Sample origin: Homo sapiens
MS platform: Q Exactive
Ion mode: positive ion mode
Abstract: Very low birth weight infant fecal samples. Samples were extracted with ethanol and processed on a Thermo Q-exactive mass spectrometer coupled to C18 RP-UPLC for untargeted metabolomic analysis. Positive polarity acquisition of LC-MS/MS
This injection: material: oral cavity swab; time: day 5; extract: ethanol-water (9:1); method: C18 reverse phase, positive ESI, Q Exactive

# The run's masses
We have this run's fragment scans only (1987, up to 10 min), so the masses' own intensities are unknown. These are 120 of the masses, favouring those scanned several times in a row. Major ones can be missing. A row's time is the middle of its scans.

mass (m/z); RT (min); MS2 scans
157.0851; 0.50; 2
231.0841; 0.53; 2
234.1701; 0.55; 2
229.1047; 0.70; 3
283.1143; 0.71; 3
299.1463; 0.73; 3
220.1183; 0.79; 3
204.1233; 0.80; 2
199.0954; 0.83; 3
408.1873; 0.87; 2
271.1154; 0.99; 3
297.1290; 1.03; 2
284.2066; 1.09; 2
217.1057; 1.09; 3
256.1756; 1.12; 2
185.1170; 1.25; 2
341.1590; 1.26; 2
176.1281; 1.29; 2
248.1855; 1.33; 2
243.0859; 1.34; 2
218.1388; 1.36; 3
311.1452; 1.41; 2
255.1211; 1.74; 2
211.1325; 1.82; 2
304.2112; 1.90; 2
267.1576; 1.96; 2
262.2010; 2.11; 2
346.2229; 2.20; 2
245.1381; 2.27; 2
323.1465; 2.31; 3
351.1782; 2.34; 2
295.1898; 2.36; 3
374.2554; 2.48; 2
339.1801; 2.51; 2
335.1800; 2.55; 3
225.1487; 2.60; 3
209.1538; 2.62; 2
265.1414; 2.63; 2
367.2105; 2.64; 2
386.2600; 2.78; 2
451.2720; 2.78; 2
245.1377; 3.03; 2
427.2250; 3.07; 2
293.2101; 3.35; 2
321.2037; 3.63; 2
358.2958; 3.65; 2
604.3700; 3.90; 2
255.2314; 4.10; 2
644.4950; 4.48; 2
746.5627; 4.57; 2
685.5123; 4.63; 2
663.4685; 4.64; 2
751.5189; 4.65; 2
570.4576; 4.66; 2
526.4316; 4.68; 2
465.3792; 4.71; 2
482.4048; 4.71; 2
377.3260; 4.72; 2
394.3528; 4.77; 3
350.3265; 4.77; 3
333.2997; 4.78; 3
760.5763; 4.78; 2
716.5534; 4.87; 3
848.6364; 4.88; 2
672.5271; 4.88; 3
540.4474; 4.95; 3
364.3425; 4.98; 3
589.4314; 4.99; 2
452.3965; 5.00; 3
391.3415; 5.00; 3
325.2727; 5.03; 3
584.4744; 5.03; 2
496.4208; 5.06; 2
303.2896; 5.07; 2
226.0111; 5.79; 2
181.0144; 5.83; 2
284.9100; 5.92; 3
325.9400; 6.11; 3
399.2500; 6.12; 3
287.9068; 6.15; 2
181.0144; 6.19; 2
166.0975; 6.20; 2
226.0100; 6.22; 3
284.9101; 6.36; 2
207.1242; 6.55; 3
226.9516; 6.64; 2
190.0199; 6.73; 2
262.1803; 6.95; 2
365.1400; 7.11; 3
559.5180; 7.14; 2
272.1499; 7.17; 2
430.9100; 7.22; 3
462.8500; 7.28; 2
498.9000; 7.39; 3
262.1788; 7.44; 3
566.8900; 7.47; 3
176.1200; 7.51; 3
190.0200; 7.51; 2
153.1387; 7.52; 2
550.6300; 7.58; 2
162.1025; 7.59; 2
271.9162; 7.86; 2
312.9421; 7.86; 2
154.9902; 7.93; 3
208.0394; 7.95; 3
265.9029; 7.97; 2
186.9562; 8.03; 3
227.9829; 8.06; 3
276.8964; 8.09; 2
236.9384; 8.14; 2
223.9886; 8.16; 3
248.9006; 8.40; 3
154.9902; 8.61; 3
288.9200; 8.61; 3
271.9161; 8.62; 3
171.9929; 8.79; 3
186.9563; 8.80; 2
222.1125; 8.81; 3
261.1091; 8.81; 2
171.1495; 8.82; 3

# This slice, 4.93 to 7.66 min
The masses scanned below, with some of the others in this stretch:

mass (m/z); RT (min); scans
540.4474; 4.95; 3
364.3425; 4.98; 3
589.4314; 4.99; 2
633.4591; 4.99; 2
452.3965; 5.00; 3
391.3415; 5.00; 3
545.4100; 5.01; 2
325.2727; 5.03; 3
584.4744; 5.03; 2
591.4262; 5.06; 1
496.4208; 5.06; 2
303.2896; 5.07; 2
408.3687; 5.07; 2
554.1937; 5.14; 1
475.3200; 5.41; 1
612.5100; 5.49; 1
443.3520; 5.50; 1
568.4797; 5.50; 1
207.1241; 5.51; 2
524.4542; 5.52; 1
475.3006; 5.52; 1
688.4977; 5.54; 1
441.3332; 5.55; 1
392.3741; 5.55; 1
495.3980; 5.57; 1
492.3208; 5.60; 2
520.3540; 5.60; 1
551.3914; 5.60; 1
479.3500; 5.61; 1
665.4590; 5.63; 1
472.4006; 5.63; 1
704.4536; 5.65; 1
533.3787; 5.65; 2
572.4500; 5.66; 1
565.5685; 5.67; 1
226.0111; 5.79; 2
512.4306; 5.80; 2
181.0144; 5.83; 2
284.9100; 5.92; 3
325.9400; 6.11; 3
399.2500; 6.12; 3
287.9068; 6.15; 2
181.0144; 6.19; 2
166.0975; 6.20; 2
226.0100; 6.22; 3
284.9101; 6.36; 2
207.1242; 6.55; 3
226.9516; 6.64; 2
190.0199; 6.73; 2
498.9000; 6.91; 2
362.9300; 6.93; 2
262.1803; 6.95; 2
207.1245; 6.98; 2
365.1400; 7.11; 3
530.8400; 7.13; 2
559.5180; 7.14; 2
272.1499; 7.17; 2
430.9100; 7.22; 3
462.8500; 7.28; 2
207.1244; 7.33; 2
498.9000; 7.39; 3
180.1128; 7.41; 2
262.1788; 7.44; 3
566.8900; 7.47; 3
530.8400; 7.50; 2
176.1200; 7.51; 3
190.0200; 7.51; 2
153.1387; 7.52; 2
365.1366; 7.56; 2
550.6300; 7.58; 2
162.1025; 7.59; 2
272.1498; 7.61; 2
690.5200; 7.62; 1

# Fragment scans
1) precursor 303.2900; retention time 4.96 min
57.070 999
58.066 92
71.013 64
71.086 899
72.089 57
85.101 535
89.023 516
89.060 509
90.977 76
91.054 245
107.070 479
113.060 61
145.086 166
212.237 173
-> [M+H]+ of C18H38O3; a weak lead is 2-(2-tetradecoxyethoxy)ethanol, CCCCCCCCCCCCCCOCCOCCO or something close to it.
Peak formulas, by exact mass:
  57.070: C4H9+
  71.086: C5H11+
  85.101: C6H13+
  107.070: C4H11O3+

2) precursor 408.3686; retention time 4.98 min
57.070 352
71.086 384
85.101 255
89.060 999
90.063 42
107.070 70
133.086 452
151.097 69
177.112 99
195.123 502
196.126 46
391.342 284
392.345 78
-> [M+NH4]+ of C22H46O5; a weak lead is 2-[2-[2-(2-tetradecoxyethoxy)ethoxy]ethoxy]ethanol, CCCCCCCCCCCCCCOCCOCCOCCOCCO or something close to it.
Peak formulas, by exact mass:
  57.070: C4H9+
  71.086: C5H11+
  85.101: C6H13+
  107.070: C4H11O3+
  151.097: C6H15O4+
  195.123: C8H19O5+
  391.342: C22H47O5+ (NH3 lost)

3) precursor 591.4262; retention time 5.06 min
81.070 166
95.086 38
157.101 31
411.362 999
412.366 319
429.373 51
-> [M+H]+ of C35H58O7; a weak lead is CCC(CCC(C)C1CCC2C3C(=O)C=C4CC(OC5OC(CO)C(O)C(O)C5O)CCC4(C)C3CCC12C)C(C)C or something close to it. Class: Steroids and steroid derivatives.
Peak formulas, by exact mass:
  81.070: C6H9+
  411.362: C29H47O+
  429.373: C29H49O2+

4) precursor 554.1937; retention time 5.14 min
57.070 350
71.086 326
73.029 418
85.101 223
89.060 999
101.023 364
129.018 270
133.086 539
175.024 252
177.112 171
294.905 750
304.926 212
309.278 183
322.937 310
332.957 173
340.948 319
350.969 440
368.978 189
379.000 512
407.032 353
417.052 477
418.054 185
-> By mass alone: 101.023 C4H5O3+, 89.060 C4H9O2+, 85.101 C6H13+, 73.029 C3H5O2+, 71.086 C5H11+, 57.070 C4H9+. Commonly read as 89.060 (polyethylene glycol unit), though other structures fit.

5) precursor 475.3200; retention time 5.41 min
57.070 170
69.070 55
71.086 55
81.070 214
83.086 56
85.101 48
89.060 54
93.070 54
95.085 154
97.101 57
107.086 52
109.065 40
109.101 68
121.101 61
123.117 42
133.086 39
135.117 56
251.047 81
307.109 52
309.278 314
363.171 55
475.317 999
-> Ion formula probably C30H44NaO3+. Another ion of the same compound would help confirm this.
Peak formulas, by exact mass:
  57.070: C4H9+
  69.070: C5H9+
  71.086: C5H11+
  81.070: C6H9+
  83.086: C6H11+
  85.101: C6H13+
  93.070: C7H9+
  95.085: C7H11+
  97.101: C7H13+
  107.086: C8H11+
  109.065: C7H9O+
  109.101: C8H13+
  121.101: C9H13+
  123.117: C9H15+
  135.117: C10H15+
  475.317: C30H44NaO3+ precursor

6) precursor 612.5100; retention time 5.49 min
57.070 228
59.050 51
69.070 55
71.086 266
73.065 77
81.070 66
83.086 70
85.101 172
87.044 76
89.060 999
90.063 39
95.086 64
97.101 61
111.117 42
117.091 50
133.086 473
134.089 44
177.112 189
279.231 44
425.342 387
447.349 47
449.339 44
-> Likely formula C32H66O9 ([M+NH4]+, ion C32H70NO9+).
Candidates for C32H66O9 [M+NH4]+, with the chance of each:
  CCCCCCCCCCCCCCCCOCCOCCOCCOCCOCCOCCOCCOCCO 47%
  other 53%
Peak formulas, by exact mass:
  57.070: C4H9+
  59.050: C3H7O+
  69.070: C5H9+
  71.086: C5H11+
  73.065: C4H9O+
  81.070: C6H9+
  83.086: C6H11+
  85.101: C6H13+
  87.044: C4H7O2+
  95.086: C7H11+
  97.101: C7H13+
  111.117: C8H15+
  117.091: C6H13O2+
  279.231: C18H31O2+

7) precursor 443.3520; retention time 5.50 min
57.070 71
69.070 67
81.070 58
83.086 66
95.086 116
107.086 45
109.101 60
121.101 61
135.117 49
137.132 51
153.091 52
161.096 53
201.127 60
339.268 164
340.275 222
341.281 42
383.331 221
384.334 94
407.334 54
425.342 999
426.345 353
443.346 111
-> Ion formula probably C29H47O3+. Another ion of the same compound would help confirm this.
Peak formulas, by exact mass:
  57.070: C4H9+
  69.070: C5H9+
  81.070: C6H9+
  83.086: C6H11+
  95.086: C7H11+
  107.086: C8H11+
  109.101: C8H13+
  121.101: C9H13+
  135.117: C10H15+
  137.132: C10H17+
  153.091: C9H13O2+
  161.096: C11H13O+
  201.127: C14H17O+
  339.268: C24H35O+
  340.275: C24H36O+•
  383.331: C27H43O+ (C2H4O2 lost)
  407.334: C29H43O+ (2 H2O lost)
  425.342: C29H45O2+ (H2O lost)

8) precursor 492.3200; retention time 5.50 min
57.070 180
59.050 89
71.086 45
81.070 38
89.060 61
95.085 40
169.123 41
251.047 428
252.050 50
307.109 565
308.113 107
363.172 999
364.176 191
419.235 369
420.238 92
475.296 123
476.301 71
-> Tentatively bis(2,4-ditert-butylphenyl) hydrogen phosphate, CC(C)(C)c1ccc(OP(=O)(O)Oc2ccc(C(C)(C)C)cc2C(C)(C)C)c(C(C)(C)C)c1 (C28H43O4P, [M+NH4]+). Class: Organic phosphoric acids and derivatives.
Candidates for C28H43O4P [M+NH4]+, with the chance of each:
  bis(2,4-ditert-butylphenyl) hydrogen phosphate, CC(C)(C)c1ccc(OP(=O)(O)Oc2ccc(C(C)(C)C)cc2C(C)(C)C)c(C(C)(C)C)c1 63%
  bis(2,6-ditert-butylphenyl) hydrogen phosphate, CC(C)(C)c1cccc(C(C)(C)C)c1OP(=O)(O)Oc1c(C(C)(C)C)cccc1C(C)(C)C 4%
  bis(3,5-ditert-butylphenyl) hydrogen phosphate, CC(C)(C)c1cc(OP(=O)(O)Oc2cc(C(C)(C)C)cc(C(C)(C)C)c2)cc(C(C)(C)C)c1 3%
  other 30%
Peak formulas, by exact mass:
  57.070: C4H9+
  59.050: C3H7O+
  71.086: C5H11+
  251.047: C12H12O4P+
  307.109: C16H20O4P+
  363.172: C20H28O4P+
  419.235: C24H36O4P+ (C4H11N lost)
  475.296: C28H44O4P+ (NH3 lost)

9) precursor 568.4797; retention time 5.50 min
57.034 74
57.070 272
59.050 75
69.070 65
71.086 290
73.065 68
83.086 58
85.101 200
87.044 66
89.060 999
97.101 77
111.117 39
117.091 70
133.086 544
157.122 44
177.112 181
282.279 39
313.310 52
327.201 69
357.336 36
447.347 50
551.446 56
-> [M+NH4]+ of C30H62O8; a weak lead is CCCCCCCCCCCCCCCCOCCOCCOCCOCCOCCOCCOCCO or something close to it.
Peak formulas, by exact mass:
  57.034: C3H5O+
  57.070: C4H9+
  59.050: C3H7O+
  69.070: C5H9+
  71.086: C5H11+
  73.065: C4H9O+
  83.086: C6H11+
  85.101: C6H13+
  87.044: C4H7O2+
  97.101: C7H13+
  117.091: C6H13O2+
  157.122: C9H17O2+
  327.201: C14H31O8+

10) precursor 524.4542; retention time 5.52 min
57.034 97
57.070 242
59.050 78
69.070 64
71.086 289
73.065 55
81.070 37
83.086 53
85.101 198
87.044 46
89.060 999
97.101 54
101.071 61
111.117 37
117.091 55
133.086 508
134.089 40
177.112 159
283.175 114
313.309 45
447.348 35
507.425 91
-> [M+NH4]+ of C28H58O7; a weak lead is CCCCCCCCCCCCCCCCOCCOCCOCCOCCOCCOCCO or something close to it.
Peak formulas, by exact mass:
  57.034: C3H5O+
  57.070: C4H9+
  59.050: C3H7O+
  69.070: C5H9+
  71.086: C5H11+
  73.065: C4H9O+
  83.086: C6H11+
  85.101: C6H13+
  87.044: C4H7O2+
  97.101: C7H13+
  117.091: C6H13O2+
  283.175: C12H27O7+
  507.425: C28H59O7+ (NH3 lost)

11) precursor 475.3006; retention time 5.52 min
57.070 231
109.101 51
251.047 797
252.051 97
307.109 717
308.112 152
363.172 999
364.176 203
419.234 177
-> Likely formula C28H43O4P ([M+H]+, ion C28H44O4P+).
Peak formulas, by exact mass:
  57.070: C4H9+
  109.101: C8H13+
  251.047: C12H12O4P+
  307.109: C16H20O4P+
  363.172: C20H28O4P+
  419.234: C24H36O4P+ (C4H8 lost)

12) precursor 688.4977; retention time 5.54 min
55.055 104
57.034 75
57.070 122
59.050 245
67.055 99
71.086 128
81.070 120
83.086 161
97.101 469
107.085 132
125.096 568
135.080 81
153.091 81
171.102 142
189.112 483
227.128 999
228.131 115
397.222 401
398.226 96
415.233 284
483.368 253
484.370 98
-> Ion formula probably C37H70NO10+.
Peak formulas, by exact mass:
  55.055: C4H7+
  57.034: C3H5O+
  57.070: C4H9+
  59.050: C3H7O+
  67.055: C5H7+
  71.086: C5H11+
  81.070: C6H9+
  83.086: C6H11+
  97.101: C7H13+
  107.085: C8H11+
  125.096: C8H13O+
  135.080: C9H11O+
  153.091: C9H13O2+
  171.102: C9H15O3+
  189.112: C9H17O4+
  227.128: C12H19O4+
  415.233: C21H35O8+
  483.368: C28H51O6+

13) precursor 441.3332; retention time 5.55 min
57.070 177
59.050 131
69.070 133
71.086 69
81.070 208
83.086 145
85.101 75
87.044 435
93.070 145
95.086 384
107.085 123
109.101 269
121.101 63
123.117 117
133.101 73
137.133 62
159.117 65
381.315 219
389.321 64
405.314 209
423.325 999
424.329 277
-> Ion formula probably C29H45O3+. This scan alone may not settle the call.
Peak formulas, by exact mass:
  57.070: C4H9+
  59.050: C3H7O+
  69.070: C5H9+
  71.086: C5H11+
  81.070: C6H9+
  83.086: C6H11+
  85.101: C6H13+
  87.044: C4H7O2+
  93.070: C7H9+
  95.086: C7H11+
  107.085: C8H11+
  109.101: C8H13+
  121.101: C9H13+
  123.117: C9H15+
  133.101: C10H13+
  137.133: C10H17+
  159.117: C12H15+
  381.315: C27H41O+ (C2H4O2 lost)
  405.314: C29H41O+ (2 H2O lost)
  423.325: C29H43O2+ (H2O lost)

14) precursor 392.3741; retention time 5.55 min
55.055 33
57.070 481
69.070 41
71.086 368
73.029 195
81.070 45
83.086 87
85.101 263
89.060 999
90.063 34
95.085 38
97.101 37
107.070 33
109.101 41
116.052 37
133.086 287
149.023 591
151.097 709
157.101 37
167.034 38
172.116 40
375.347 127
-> [M+NH4]+ of C22H46O4; a weak lead is 2-[2-(2-hexadecoxyethoxy)ethoxy]ethanol, CCCCCCCCCCCCCCCCOCCOCCOCCO or something close to it.
Peak formulas, by exact mass:
  57.070: C4H9+
  69.070: C5H9+
  71.086: C5H11+
  73.029: C3H5O2+
  81.070: C6H9+
  83.086: C6H11+
  85.101: C6H13+
  109.101: C8H13+
  151.097: C6H15O4+
  375.347: C22H47O4+ (NH3 lost)

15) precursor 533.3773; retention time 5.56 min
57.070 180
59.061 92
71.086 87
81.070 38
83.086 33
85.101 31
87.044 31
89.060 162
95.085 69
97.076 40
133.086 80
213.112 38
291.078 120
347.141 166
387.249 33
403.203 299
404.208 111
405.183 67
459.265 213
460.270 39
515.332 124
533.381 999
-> Ion formula probably C30H54NaO6+. This scan alone may not settle the call.

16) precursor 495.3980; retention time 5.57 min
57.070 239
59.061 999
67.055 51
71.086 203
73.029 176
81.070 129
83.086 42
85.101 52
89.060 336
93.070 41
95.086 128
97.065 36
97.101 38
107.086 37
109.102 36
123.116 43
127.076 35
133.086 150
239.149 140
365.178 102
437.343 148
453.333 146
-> By mass alone: 95.086 C7H11+, 89.060 C4H9O2+, 85.101 C6H13+, 81.070 C6H9+, 73.029 C3H5O2+, 71.086 C5H11+, 67.055 C5H7+, 59.061 C2H7N2+, 57.070 C4H9+. Commonly read as 89.060 (polyethylene glycol unit), though other structures fit.

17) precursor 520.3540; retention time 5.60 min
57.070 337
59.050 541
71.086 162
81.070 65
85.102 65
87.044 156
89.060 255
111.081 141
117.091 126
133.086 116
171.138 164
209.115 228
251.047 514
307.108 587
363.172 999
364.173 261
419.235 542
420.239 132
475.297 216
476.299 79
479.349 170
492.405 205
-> Ion formula probably C30H51NO4P+. This scan alone may not settle the call.
Candidates for C30H47O4P [M+NH4]+, with the chance of each:
  bis(2,4-ditert-butylphenyl) ethyl phosphate, CCOP(=O)(Oc1ccc(C(C)(C)C)cc1C(C)(C)C)Oc1ccc(C(C)(C)C)cc1C(C)(C)C 28%
  other 72%
Peak formulas, by exact mass:
  57.070: C4H9+
  59.050: C3H7O+
  71.086: C5H11+
  81.070: C6H9+
  85.102: C6H13+
  111.081: C7H11O+
  251.047: C12H12O4P+
  307.108: C16H20O4P+
  363.172: C20H28O4P+
  419.235: C24H36O4P+
  475.297: C28H44O4P+ (C2H7N lost)

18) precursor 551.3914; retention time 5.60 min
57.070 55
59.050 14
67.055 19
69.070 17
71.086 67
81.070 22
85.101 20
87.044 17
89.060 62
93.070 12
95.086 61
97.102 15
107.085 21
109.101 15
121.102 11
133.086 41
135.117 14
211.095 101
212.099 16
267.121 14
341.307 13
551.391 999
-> Ion formula probably C30H56NaO7+.
Peak formulas, by exact mass:
  57.070: C4H9+
  59.050: C3H7O+
  67.055: C5H7+
  69.070: C5H9+
  71.086: C5H11+
  81.070: C6H9+
  85.101: C6H13+
  87.044: C4H7O2+
  93.070: C7H9+
  95.086: C7H11+
  97.102: C7H13+
  107.085: C8H11+
  109.101: C8H13+
  121.102: C9H13+
  135.117: C10H15+
  211.095: C9H16NaO4+
  341.307: C21H41O3+
  551.391: C30H56NaO7+ precursor

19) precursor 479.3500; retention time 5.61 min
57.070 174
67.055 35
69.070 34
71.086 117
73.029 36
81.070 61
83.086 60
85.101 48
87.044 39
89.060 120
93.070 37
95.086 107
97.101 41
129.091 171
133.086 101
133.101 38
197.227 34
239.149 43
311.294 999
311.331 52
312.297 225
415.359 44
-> Likely formula C30H48O3 ([M+Na]+, ion C30H48NaO3+). This scan alone may not settle the call.
Candidates for C30H48O3 [M+Na]+, with the chance of each:
  Testosterone undecanoate, CCCCCCCCCCC(=O)OC1CCC2C3CCC4=CC(=O)CCC4(C)C3CCC12C 34%
  Nandrolone laurate, CCCCCCCCCCCC(=O)OC1CCC2C3CCC4=CC(=O)CCC4C3CCC12C 18%
  CC(=CCC(=O)C1=C(C)C(=O)C(C)=C(C)C1=O)CCCC(C)CCCC(C)CCCC(C)C 6%
  CC(C)CCCC(C)C1CCC2C3CCC4CC5(CCC4(C)C3CCC12C)CC(=O)OC5=O 3%
  other 39%
Peak formulas, by exact mass:
  57.070: C4H9+
  71.086: C5H11+
  81.070: C6H9+
  83.086: C6H11+
  85.101: C6H13+
  95.086: C7H11+
  97.101: C7H13+
  129.091: C7H13O2+
  311.294: C20H39O2+
  311.331: C21H43O+
  415.359: C28H47O2+ (C2HNaO lost)

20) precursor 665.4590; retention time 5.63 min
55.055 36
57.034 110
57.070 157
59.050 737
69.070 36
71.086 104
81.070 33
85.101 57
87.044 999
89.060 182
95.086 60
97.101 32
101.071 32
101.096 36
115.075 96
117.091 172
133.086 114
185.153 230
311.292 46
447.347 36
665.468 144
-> Ion formula probably C36H66NaO9+.
Peak formulas, by exact mass:
  57.034: C3H5O+
  57.070: C4H9+
  59.050: C3H7O+
  71.086: C5H11+
  85.101: C6H13+
  87.044: C4H7O2+
  95.086: C7H11+
  115.075: C6H11O2+
  117.091: C6H13O2+
  185.153: C11H21O2+
  665.468: C36H66NaO9+ precursor

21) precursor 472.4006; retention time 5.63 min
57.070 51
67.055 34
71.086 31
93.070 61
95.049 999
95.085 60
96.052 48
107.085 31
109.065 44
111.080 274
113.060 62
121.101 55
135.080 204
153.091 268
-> Ion formula probably C27H54NO5+. This scan alone may not settle the call.
Peak formulas, by exact mass:
  57.070: C4H9+
  93.070: C7H9+
  95.049: C6H7O+
  95.085: C7H11+
  109.065: C7H9O+
  111.080: C7H11O+
  113.060: C6H9O2+
  121.101: C9H13+
  135.080: C9H11O+
  153.091: C9H13O2+

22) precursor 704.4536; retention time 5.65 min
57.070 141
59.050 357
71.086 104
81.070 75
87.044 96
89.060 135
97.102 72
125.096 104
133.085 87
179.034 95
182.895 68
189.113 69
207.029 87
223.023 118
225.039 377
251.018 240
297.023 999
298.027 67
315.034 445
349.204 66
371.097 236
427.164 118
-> By mass alone: 97.102 C7H13+, 89.060 C4H9O2+, 87.044 C4H7O2+, 81.070 C6H9+, 71.086 C5H11+, 59.050 C3H7O+, 57.070 C4H9+.

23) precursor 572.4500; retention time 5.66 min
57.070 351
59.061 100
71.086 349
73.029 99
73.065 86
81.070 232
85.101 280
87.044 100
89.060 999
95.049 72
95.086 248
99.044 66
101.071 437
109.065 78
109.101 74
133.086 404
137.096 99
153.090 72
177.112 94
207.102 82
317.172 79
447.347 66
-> Ion formula probably C32H62NO7+. This scan alone may not settle the call.
Peak formulas, by exact mass:
  57.070: C4H9+
  71.086: C5H11+
  73.029: C3H5O2+
  73.065: C4H9O+
  81.070: C6H9+
  85.101: C6H13+
  87.044: C4H7O2+
  95.049: C6H7O+
  95.086: C7H11+
  99.044: C5H7O2+
  109.065: C7H9O+
  109.101: C8H13+
  137.096: C9H13O+
  153.090: C9H13O2+
  207.102: C12H15O3+

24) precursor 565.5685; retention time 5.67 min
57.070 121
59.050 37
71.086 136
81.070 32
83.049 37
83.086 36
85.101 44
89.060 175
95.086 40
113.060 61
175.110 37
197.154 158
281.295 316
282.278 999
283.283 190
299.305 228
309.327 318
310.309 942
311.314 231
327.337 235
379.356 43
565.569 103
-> [M+H]+ of C36H72N2O2; probably N-[2-(hexadecanoylamino)ethyl]octadecanamide, CCCCCCCCCCCCCCCCCC(=O)NCCNC(=O)CCCCCCCCCCCCCCC or a near isomer.
Peak formulas, by exact mass:
  57.070: C4H9+
  71.086: C5H11+
  85.101: C6H13+
  113.060: C6H9O2+
  197.154: C12H21O2+
  281.295: C18H37N2+
  282.278: C18H36NO+
  299.305: C18H39N2O+
  309.327: C20H41N2+
  310.309: C20H40NO+
  327.337: C20H43N2O+
  379.356: C25H47O2+
  565.569: C36H73N2O2+ precursor

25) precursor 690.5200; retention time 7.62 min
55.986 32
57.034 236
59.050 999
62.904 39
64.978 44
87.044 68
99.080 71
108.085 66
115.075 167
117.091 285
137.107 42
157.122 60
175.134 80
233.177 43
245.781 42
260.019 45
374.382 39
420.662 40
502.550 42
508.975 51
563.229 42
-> By mass alone: 87.044 C4H7O2+, 59.050 C3H7O+, 57.034 C3H5O+.

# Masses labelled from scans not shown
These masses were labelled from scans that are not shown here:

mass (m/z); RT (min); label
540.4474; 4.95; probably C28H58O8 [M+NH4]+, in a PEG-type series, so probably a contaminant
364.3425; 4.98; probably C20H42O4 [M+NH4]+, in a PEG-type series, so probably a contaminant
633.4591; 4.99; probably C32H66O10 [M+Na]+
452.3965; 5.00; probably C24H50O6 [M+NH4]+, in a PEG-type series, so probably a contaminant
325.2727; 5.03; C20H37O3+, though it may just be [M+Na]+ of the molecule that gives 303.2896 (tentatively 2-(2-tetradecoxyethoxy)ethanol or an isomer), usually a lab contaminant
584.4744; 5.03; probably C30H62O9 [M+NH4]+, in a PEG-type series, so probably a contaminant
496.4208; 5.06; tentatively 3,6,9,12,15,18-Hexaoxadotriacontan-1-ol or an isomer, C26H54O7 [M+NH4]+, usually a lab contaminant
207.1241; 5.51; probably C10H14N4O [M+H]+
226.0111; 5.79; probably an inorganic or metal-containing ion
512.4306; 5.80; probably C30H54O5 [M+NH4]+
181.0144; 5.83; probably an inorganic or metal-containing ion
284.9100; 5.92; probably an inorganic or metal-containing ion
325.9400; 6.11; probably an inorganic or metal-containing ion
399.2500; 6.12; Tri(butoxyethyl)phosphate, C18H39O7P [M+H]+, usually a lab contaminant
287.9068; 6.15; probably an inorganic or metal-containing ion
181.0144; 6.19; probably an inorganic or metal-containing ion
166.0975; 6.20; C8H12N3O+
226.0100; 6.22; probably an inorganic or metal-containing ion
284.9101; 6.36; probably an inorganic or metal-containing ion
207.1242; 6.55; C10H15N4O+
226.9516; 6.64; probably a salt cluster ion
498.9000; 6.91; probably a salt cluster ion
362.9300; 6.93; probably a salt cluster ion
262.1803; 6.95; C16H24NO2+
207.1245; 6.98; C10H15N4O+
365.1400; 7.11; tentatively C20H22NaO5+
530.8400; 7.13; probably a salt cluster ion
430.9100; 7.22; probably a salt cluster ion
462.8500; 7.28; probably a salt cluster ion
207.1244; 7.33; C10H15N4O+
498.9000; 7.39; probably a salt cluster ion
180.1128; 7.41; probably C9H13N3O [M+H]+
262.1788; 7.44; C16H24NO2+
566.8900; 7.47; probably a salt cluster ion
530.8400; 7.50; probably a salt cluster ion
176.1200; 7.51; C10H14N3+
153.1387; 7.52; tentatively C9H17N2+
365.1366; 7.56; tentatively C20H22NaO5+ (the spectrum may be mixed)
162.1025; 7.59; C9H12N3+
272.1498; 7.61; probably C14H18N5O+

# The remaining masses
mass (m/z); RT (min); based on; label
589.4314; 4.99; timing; probably [M+Na]+ of the molecule that gives 584.4744 (C30H62O9), in a PEG-type series, so probably a contaminant
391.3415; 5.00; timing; probably [M+H]+ of the molecule that gives 408.3687 (C22H46O5), usually a lab contaminant
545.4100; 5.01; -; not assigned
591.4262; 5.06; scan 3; tentatively CCC(CCC(C)C1CCC2C3C(=O)C=C4CC(OC5OC(CO)C(O)C(O)C5O)CCC4(C)C3CCC12C)C(C)C or an isomer, C35H58O7 [M+H]+
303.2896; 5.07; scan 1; tentatively 2-(2-tetradecoxyethoxy)ethanol or an isomer, C18H38O3 [M+H]+, usually a lab contaminant
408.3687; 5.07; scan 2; tentatively 2-[2-[2-(2-tetradecoxyethoxy)ethoxy]ethoxy]ethanol or an isomer, C22H46O5 [M+NH4]+, usually a lab contaminant
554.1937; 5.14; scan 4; not assigned
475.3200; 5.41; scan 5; tentatively C30H44NaO3+
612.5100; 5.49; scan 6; probably C32H66O9 [M+NH4]+
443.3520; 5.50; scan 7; tentatively C29H47O3+
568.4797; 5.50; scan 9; tentatively CCCCCCCCCCCCCCCCOCCOCCOCCOCCOCCOCCOCCO or an isomer, C30H62O8 [M+NH4]+, usually a lab contaminant
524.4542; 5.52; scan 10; tentatively CCCCCCCCCCCCCCCCOCCOCCOCCOCCOCCOCCO or an isomer, C28H58O7 [M+NH4]+, usually a lab contaminant
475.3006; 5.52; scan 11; probably C28H43O4P [M+H]+
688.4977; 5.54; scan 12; tentatively C37H70NO10+
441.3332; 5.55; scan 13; tentatively C29H45O3+
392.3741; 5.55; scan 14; tentatively 2-[2-(2-hexadecoxyethoxy)ethoxy]ethanol or an isomer, C22H46O4 [M+NH4]+, usually a lab contaminant
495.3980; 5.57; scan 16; not assigned
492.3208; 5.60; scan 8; tentatively bis(2,4-ditert-butylphenyl) hydrogen phosphate, C28H43O4P [M+NH4]+, usually a lab contaminant
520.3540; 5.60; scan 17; tentatively C30H51NO4P+
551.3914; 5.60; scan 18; tentatively C30H56NaO7+
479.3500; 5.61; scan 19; probably C30H48O3 [M+Na]+
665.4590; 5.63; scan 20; tentatively C36H66NaO9+
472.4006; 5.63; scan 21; tentatively C27H54NO5+
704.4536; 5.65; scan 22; not assigned
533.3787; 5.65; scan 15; tentatively C30H54NaO6+
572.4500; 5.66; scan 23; tentatively C32H62NO7+
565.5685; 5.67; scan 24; likely N-[2-(hexadecanoylamino)ethyl]octadecanamide or an isomer, C36H72N2O2 [M+H]+, usually a lab contaminant
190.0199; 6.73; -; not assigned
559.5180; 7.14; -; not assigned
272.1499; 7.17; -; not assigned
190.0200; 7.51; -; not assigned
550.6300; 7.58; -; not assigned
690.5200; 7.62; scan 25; not assigned

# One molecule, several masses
- At 5.03 min, 2 masses probably come from one molecule, C30H62O9, in a PEG-type series, so probably a contaminant: 584.4744 [M+NH4]+ and 589.4314 [M+Na]+.
- At 5.07 min, 2 masses probably come from one molecule, tentatively 2-[2-[2-(2-tetradecoxyethoxy)ethoxy]ethoxy]ethanol or an isomer (C22H46O5), usually a lab contaminant: 408.3687 [M+NH4]+ and 391.3415 [M+H]+.